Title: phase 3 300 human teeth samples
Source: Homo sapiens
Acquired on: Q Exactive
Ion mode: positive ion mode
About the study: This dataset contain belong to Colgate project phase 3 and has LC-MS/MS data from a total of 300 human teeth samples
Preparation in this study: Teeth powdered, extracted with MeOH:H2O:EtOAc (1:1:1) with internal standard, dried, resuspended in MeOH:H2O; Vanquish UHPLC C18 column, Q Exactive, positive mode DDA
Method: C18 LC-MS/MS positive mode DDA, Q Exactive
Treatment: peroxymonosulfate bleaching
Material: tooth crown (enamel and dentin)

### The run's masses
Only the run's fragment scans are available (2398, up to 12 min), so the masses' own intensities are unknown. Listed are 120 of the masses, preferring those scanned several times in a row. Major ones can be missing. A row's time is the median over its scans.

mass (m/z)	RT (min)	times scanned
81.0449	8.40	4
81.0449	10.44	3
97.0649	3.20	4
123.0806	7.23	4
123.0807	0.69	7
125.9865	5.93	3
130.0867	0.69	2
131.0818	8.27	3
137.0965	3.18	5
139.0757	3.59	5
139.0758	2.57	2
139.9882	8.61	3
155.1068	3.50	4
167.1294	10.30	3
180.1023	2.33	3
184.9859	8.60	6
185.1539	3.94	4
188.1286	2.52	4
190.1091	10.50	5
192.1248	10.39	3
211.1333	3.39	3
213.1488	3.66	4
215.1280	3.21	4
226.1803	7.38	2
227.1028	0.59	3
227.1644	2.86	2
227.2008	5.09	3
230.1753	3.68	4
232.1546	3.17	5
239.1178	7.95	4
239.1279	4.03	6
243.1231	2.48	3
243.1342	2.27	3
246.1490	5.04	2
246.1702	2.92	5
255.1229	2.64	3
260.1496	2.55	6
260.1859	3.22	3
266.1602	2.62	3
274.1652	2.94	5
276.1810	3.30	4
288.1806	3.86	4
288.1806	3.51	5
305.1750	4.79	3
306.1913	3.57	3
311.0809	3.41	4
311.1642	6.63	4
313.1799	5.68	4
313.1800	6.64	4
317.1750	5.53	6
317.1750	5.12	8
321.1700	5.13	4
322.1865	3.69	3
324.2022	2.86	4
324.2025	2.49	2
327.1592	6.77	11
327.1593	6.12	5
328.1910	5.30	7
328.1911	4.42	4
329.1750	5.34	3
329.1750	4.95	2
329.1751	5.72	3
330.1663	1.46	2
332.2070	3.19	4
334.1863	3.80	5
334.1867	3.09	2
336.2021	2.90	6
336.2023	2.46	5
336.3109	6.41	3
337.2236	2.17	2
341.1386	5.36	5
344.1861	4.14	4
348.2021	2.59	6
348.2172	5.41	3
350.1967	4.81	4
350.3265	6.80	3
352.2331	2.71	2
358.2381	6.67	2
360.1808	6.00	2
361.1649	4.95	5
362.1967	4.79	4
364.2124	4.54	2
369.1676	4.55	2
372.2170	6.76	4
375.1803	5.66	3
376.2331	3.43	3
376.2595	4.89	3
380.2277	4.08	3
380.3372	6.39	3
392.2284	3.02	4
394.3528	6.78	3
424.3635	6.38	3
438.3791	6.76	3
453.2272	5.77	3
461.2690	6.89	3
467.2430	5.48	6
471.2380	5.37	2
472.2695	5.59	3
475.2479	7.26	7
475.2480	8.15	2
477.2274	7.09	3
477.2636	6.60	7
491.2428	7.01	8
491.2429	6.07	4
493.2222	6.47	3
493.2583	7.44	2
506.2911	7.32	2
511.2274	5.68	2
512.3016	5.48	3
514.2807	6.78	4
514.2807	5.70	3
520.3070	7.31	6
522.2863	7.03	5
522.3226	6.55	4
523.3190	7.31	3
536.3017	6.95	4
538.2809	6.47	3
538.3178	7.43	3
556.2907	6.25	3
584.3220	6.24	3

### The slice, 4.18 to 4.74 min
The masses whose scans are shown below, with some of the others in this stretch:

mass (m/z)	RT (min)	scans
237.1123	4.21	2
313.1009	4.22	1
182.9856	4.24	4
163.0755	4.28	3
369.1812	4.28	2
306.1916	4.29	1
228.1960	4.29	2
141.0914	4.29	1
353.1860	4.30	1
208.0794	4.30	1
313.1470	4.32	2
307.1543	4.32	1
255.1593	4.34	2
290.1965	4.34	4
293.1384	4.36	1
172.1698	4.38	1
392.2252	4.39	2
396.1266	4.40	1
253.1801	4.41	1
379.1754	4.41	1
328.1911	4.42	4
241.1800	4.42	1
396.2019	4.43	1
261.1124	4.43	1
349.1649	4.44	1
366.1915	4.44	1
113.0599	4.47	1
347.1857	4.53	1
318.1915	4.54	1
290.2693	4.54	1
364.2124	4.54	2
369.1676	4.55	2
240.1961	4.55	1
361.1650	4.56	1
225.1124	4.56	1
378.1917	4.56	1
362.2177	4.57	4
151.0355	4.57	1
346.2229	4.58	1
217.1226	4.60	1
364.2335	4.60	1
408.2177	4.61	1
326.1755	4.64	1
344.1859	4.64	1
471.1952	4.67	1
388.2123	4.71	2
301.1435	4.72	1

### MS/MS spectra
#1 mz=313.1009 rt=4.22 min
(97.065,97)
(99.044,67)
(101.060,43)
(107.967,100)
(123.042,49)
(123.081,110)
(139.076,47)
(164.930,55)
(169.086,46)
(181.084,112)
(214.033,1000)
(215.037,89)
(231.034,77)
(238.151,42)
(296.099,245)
Candidate ion formulas, none certain: C17H17N2O2S+, score 0.69; C11H18N2NaO7+, score 0.16. If right, neutral C17H16N2O2S, [M+H]+. Assuming C17H17N2O2S+: assigned product ions: 214.033 C12H8NOS+, 139.076 C8H11O2+, 101.060 C5H9O2+, 99.044 C5H7O2+, 97.065 C6H9O+. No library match.

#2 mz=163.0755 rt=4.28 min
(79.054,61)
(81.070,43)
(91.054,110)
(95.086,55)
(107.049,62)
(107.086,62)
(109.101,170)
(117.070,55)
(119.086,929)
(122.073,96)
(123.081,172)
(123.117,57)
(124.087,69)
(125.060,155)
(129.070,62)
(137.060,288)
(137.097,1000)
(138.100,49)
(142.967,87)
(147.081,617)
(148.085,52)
Ion formula C10H11O2+; adduct and structure open.

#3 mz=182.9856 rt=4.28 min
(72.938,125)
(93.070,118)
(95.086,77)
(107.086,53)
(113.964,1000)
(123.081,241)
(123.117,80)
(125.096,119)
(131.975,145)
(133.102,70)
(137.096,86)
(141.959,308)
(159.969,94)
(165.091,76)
Probably not a sample metabolite as such: iron adduct ion, FeC5H7N2O2+.

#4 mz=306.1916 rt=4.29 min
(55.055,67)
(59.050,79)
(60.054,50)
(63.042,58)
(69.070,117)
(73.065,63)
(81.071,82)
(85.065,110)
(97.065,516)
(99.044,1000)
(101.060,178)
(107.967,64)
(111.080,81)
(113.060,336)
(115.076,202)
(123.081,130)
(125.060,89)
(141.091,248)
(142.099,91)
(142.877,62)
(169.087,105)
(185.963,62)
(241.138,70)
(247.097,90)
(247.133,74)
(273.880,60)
Likely formula C14H24O6 ([M+NH4]+, ion C14H28NO6+).
Assigned peaks: m/z 55.055 C4H7+; m/z 59.050 C3H7O+; m/z 69.070 C5H9+; m/z 73.065 C4H9O+; m/z 81.071 C6H9+; m/z 85.065 C5H9O+; m/z 97.065 C6H9O+; m/z 99.044 C5H7O2+; m/z 101.060 C5H9O2+; m/z 111.080 C7H11O+; m/z 113.060 C6H9O2+; m/z 115.076 C6H11O2+; m/z 125.060 C7H9O2+; m/z 141.091 C8H13O2+

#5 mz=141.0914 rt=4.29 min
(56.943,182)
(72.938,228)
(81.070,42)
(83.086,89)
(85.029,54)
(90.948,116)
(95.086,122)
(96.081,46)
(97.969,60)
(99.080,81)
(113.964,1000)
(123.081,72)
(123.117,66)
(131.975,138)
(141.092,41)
Likely formula C8H12O2 ([M+H]+, ion C8H13O2+). Much of the strong signal is not assigned to this ion.

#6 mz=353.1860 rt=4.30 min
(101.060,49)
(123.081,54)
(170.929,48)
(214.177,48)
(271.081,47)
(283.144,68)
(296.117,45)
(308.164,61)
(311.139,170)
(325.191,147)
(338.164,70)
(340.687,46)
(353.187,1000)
Likely formula C21H24N2O3 ([M+H]+, ion C21H25N2O3+).
Structure candidates for C21H24N2O3 [M+H]+, most likely first: CC(C)N1C(=O)C(C)(C)c2cc3[nH]c4c(c3cc21)CCCC(C=O)C4=O (36%); none of these (64%)
Assigned peaks: m/z 101.060 C5H9O2+; m/z 283.144 C17H19N2O2+ (C4H6O lost); m/z 296.117 C17H16N2O3+•; m/z 311.139 C18H19N2O3+ (C3H6 lost); m/z 325.191 C20H25N2O2+ (CO lost); m/z 338.164 C20H22N2O3+•; m/z 353.187 precursor

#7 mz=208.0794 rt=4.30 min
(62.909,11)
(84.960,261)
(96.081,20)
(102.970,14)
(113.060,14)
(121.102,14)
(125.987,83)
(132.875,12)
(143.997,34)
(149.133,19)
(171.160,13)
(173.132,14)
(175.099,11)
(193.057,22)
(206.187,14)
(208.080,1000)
Fragments with one fitting formula: 121.102 C9H13+, 96.081 C6H10N+. No confident formula. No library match.

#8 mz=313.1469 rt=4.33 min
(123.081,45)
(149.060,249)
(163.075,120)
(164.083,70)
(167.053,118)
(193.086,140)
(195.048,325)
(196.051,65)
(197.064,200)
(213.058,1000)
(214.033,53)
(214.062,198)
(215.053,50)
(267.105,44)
Candidate ion formulas, none certain: C16H25O4S+, score 0.48. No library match.

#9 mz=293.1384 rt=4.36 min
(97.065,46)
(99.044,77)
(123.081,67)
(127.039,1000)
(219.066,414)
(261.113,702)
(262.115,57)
Ion formula probably C16H21O5+.
Assigned peaks: m/z 97.065 C6H9O+; m/z 99.044 C5H7O2+; m/z 127.039 C6H7O3+; m/z 219.066 C12H11O4+ (C4H10O lost); m/z 261.113 C15H17O4+ (CH4O lost)

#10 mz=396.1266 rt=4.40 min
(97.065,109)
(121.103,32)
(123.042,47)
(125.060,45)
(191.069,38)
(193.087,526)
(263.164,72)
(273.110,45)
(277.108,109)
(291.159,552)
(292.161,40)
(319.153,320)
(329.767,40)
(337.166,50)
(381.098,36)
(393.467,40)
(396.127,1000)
Fragments with one fitting formula: 125.060 C7H9O2+, 97.065 C6H9O+. No confident formula. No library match.

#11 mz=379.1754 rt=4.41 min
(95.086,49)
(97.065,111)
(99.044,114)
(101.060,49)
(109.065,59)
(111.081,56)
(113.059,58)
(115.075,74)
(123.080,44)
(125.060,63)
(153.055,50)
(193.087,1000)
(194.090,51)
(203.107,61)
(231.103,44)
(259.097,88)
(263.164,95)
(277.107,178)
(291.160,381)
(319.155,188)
Likely formula C20H26O7 ([M+H]+, ion C20H27O7+).
Assigned peaks: m/z 95.086 C7H11+; m/z 97.065 C6H9O+; m/z 99.044 C5H7O2+; m/z 101.060 C5H9O2+; m/z 109.065 C7H9O+; m/z 111.081 C7H11O+; m/z 113.059 C6H9O2+; m/z 115.075 C6H11O2+; m/z 125.060 C7H9O2+; m/z 153.055 C8H9O3+; m/z 193.087 C11H13O3+; m/z 203.107 C13H15O2+; m/z 231.103 C14H15O3+; m/z 259.097 C15H15O4+; m/z 263.164 C16H23O3+; m/z 277.107 C15H17O5+; m/z 291.160 C17H23O4+ (C3H4O3 lost); m/z 319.155 C18H23O5+ (C2H4O2 lost)

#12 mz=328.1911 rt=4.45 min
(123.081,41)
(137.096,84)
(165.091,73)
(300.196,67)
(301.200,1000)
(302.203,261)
Ion formula C20H26NO3+; adduct and structure open. A better scan would help confirm this. Much of the strong signal is not assigned to this ion.

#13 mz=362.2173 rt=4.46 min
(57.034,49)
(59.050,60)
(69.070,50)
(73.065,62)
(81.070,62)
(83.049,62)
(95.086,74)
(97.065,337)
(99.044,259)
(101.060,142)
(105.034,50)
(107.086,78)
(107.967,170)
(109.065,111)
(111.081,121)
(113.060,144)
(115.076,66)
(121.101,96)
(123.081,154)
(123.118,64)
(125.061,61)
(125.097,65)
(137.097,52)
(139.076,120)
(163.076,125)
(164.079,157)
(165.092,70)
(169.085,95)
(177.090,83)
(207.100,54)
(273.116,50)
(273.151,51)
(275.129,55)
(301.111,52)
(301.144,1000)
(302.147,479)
Ion formula C17H32NO7+; adduct and structure open. A better scan would help confirm this. Much of the strong signal is not assigned to this ion.

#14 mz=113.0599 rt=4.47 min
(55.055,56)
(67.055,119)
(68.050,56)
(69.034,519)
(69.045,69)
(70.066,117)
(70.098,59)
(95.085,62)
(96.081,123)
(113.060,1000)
Mass differences fit CH2O2 to 67.055. Fragments with one fitting formula: 69.045 C3H5N2+, 69.034 C4H5O+, 68.050 C4H6N+, 67.055 C5H7+, 55.055 C4H7+. No confident formula. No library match.

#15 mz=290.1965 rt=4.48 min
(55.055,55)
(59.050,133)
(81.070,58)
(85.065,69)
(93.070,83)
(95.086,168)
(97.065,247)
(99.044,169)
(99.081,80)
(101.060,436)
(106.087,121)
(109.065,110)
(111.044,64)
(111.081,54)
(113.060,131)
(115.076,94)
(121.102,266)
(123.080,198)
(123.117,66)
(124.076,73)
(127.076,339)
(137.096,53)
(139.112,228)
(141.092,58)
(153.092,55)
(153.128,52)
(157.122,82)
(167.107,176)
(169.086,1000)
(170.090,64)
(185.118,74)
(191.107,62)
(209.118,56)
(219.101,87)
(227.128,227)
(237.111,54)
Likely formula C14H24O5 ([M+NH4]+, ion C14H28NO5+).
Assigned peaks: m/z 55.055 C4H7+; m/z 59.050 C3H7O+; m/z 81.070 C6H9+; m/z 85.065 C5H9O+; m/z 93.070 C7H9+; m/z 95.086 C7H11+; m/z 97.065 C6H9O+; m/z 99.044 C5H7O2+; m/z 99.081 C6H11O+; m/z 101.060 C5H9O2+; m/z 109.065 C7H9O+; m/z 111.044 C6H7O2+; m/z 111.081 C7H11O+; m/z 113.060 C6H9O2+; m/z 115.076 C6H11O2+; m/z 121.102 C9H13+; m/z 123.117 C9H15+; m/z 127.076 C7H11O2+; m/z 137.096 C9H13O+; m/z 139.112 C9H15O+; m/z 141.092 C8H13O2+; m/z 153.092 C9H13O2+; m/z 153.128 C10H17O+; m/z 157.122 C9H17O2+; m/z 185.118 C10H17O3+; m/z 191.107 C12H15O2+; m/z 209.118 C12H17O3+; m/z 227.128 C12H19O4+

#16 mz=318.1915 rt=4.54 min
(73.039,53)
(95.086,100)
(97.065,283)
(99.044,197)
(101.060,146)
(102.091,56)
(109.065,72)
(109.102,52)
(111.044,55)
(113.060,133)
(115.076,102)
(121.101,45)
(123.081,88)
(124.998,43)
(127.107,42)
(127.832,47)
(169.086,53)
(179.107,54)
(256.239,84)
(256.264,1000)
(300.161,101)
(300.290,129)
Ion formula C15H28NO6+; adduct and structure open. A better scan would help confirm this.

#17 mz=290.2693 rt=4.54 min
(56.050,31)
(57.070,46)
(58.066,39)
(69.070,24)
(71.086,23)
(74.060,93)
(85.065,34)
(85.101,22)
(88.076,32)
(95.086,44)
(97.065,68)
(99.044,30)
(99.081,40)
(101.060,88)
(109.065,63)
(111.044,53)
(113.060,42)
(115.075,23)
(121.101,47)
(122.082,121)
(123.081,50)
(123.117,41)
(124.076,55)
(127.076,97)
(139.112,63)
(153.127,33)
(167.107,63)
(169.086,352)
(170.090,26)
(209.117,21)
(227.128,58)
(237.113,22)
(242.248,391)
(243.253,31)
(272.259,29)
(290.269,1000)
Likely formula C16H35NO3 ([M+H]+, ion C16H36NO3+).
Structure candidates for C16H35NO3 [M+H]+, most likely first: N,N-bis(2-hydroxyethyl)dodecan-1-amine oxide, CCCCCCCCCCCC[N+]([O-])(CCO)CCO (21%); none of these (79%)
Assigned peaks: m/z 56.050 C3H6N+; m/z 57.070 C4H9+; m/z 58.066 C3H8N+; m/z 69.070 C5H9+; m/z 71.086 C5H11+; m/z 74.060 C3H8NO+; m/z 85.065 C5H9O+; m/z 85.101 C6H13+; m/z 88.076 C4H10NO+; m/z 95.086 C7H11+; m/z 97.065 C6H9O+; m/z 99.044 C5H7O2+; m/z 99.081 C6H11O+; m/z 101.060 C5H9O2+; m/z 109.065 C7H9O+; m/z 113.060 C6H9O2+; m/z 115.075 C6H11O2+; m/z 121.101 C9H13+; m/z 122.082 C4H12NO3+; m/z 123.117 C9H15+; m/z 127.076 C7H11O2+; m/z 139.112 C9H15O+; m/z 153.127 C10H17O+; m/z 242.248 C15H32NO+ (CH4O2 lost); m/z 272.259 C16H34NO2+ (H2O lost); m/z 290.269 precursor

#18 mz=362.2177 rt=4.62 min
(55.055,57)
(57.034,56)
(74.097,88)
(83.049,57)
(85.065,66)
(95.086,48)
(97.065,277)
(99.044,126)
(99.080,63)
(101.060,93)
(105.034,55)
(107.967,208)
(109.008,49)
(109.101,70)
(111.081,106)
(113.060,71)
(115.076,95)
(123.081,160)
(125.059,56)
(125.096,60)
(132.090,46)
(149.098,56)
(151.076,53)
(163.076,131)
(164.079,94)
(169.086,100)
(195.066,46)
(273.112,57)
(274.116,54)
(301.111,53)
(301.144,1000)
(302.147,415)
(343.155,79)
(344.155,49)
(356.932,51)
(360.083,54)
Ion formula C17H32NO7+; adduct and structure open. A better scan would help confirm this. Much of the strong signal is not assigned to this ion.

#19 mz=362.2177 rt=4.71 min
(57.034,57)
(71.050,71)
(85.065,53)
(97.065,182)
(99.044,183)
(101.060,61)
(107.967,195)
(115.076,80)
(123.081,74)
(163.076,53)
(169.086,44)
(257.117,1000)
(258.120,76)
Ion formula probably C17H32NO7+. Much of the strong signal is not assigned to this ion.

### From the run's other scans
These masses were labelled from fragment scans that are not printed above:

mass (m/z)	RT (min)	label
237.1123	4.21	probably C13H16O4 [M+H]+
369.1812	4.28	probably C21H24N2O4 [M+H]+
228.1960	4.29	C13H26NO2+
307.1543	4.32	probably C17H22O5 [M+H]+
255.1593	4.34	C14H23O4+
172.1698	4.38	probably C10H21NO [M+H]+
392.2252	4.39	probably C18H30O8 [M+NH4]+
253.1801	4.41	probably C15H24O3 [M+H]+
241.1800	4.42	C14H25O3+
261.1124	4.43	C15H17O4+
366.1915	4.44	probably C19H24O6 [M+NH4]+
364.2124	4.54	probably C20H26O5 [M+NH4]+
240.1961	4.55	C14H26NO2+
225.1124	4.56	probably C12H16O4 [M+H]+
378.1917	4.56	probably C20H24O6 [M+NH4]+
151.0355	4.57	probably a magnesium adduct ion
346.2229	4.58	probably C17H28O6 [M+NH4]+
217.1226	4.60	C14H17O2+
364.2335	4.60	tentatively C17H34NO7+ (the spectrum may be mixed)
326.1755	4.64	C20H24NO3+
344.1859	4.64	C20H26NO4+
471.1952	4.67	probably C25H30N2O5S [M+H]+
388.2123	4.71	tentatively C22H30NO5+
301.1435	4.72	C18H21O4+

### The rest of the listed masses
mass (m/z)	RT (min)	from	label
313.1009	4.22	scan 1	unknown
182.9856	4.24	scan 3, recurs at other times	probably an iron adduct ion (perhaps background, or a peak's tail)
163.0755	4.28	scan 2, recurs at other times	probably C10H11O2+ (perhaps background, or a peak's tail)
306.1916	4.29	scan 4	probably C14H24O6 [M+NH4]+
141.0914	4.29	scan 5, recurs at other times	probably C8H12O2 [M+H]+ (the spectrum may be mixed) (perhaps background, or a peak's tail)
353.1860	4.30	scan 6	probably C21H24N2O3 [M+H]+
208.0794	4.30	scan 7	unknown
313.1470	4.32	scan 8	unknown
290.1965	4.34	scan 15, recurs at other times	probably C14H24O5 [M+NH4]+ (perhaps background, or a peak's tail)
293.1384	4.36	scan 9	tentatively C16H21O5+
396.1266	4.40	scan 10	unknown
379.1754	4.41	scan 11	probably C20H26O7 [M+H]+
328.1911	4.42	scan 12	probably C20H26NO3+ (the spectrum may be mixed)
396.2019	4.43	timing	probably [M+NH4]+ of the molecule that gives 379.1754 (C20H26O7)
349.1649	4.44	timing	probably [M+H]+ of the molecule that gives 366.1915 (C19H24O6)
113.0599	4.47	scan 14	unknown
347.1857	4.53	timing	probably [M+H]+ of the molecule that gives 364.2124 (C20H26O5)
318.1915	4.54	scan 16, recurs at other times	probably C15H28NO6+ (perhaps background, or a peak's tail)
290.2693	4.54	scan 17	probably C16H35NO3 [M+H]+
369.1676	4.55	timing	probably [M+Na]+ of the molecule that gives 364.2124 (C20H26O5)
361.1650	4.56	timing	probably [M+H]+ of the molecule that gives 378.1917 (C20H24O6)
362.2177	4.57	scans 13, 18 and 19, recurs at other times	probably C17H32NO7+ (the spectrum may be mixed) (perhaps background, or a peak's tail)
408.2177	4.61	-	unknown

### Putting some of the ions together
- At 4.41 min, 2 masses probably come from one molecule, C20H26O7: 379.1754 [M+H]+ and 396.2019 [M+NH4]+.
- At 4.44 min, 2 masses probably come from one molecule, C19H24O6: 366.1915 [M+NH4]+ and 349.1649 [M+H]+.
- At 4.54 min, 3 masses probably come from one molecule, C20H26O5: 364.2124 [M+NH4]+, 347.1857 [M+H]+ and 369.1676 [M+Na]+.
- At 4.56 min, 2 masses probably come from one molecule, C20H24O6: 378.1917 [M+NH4]+ and 361.1650 [M+H]+.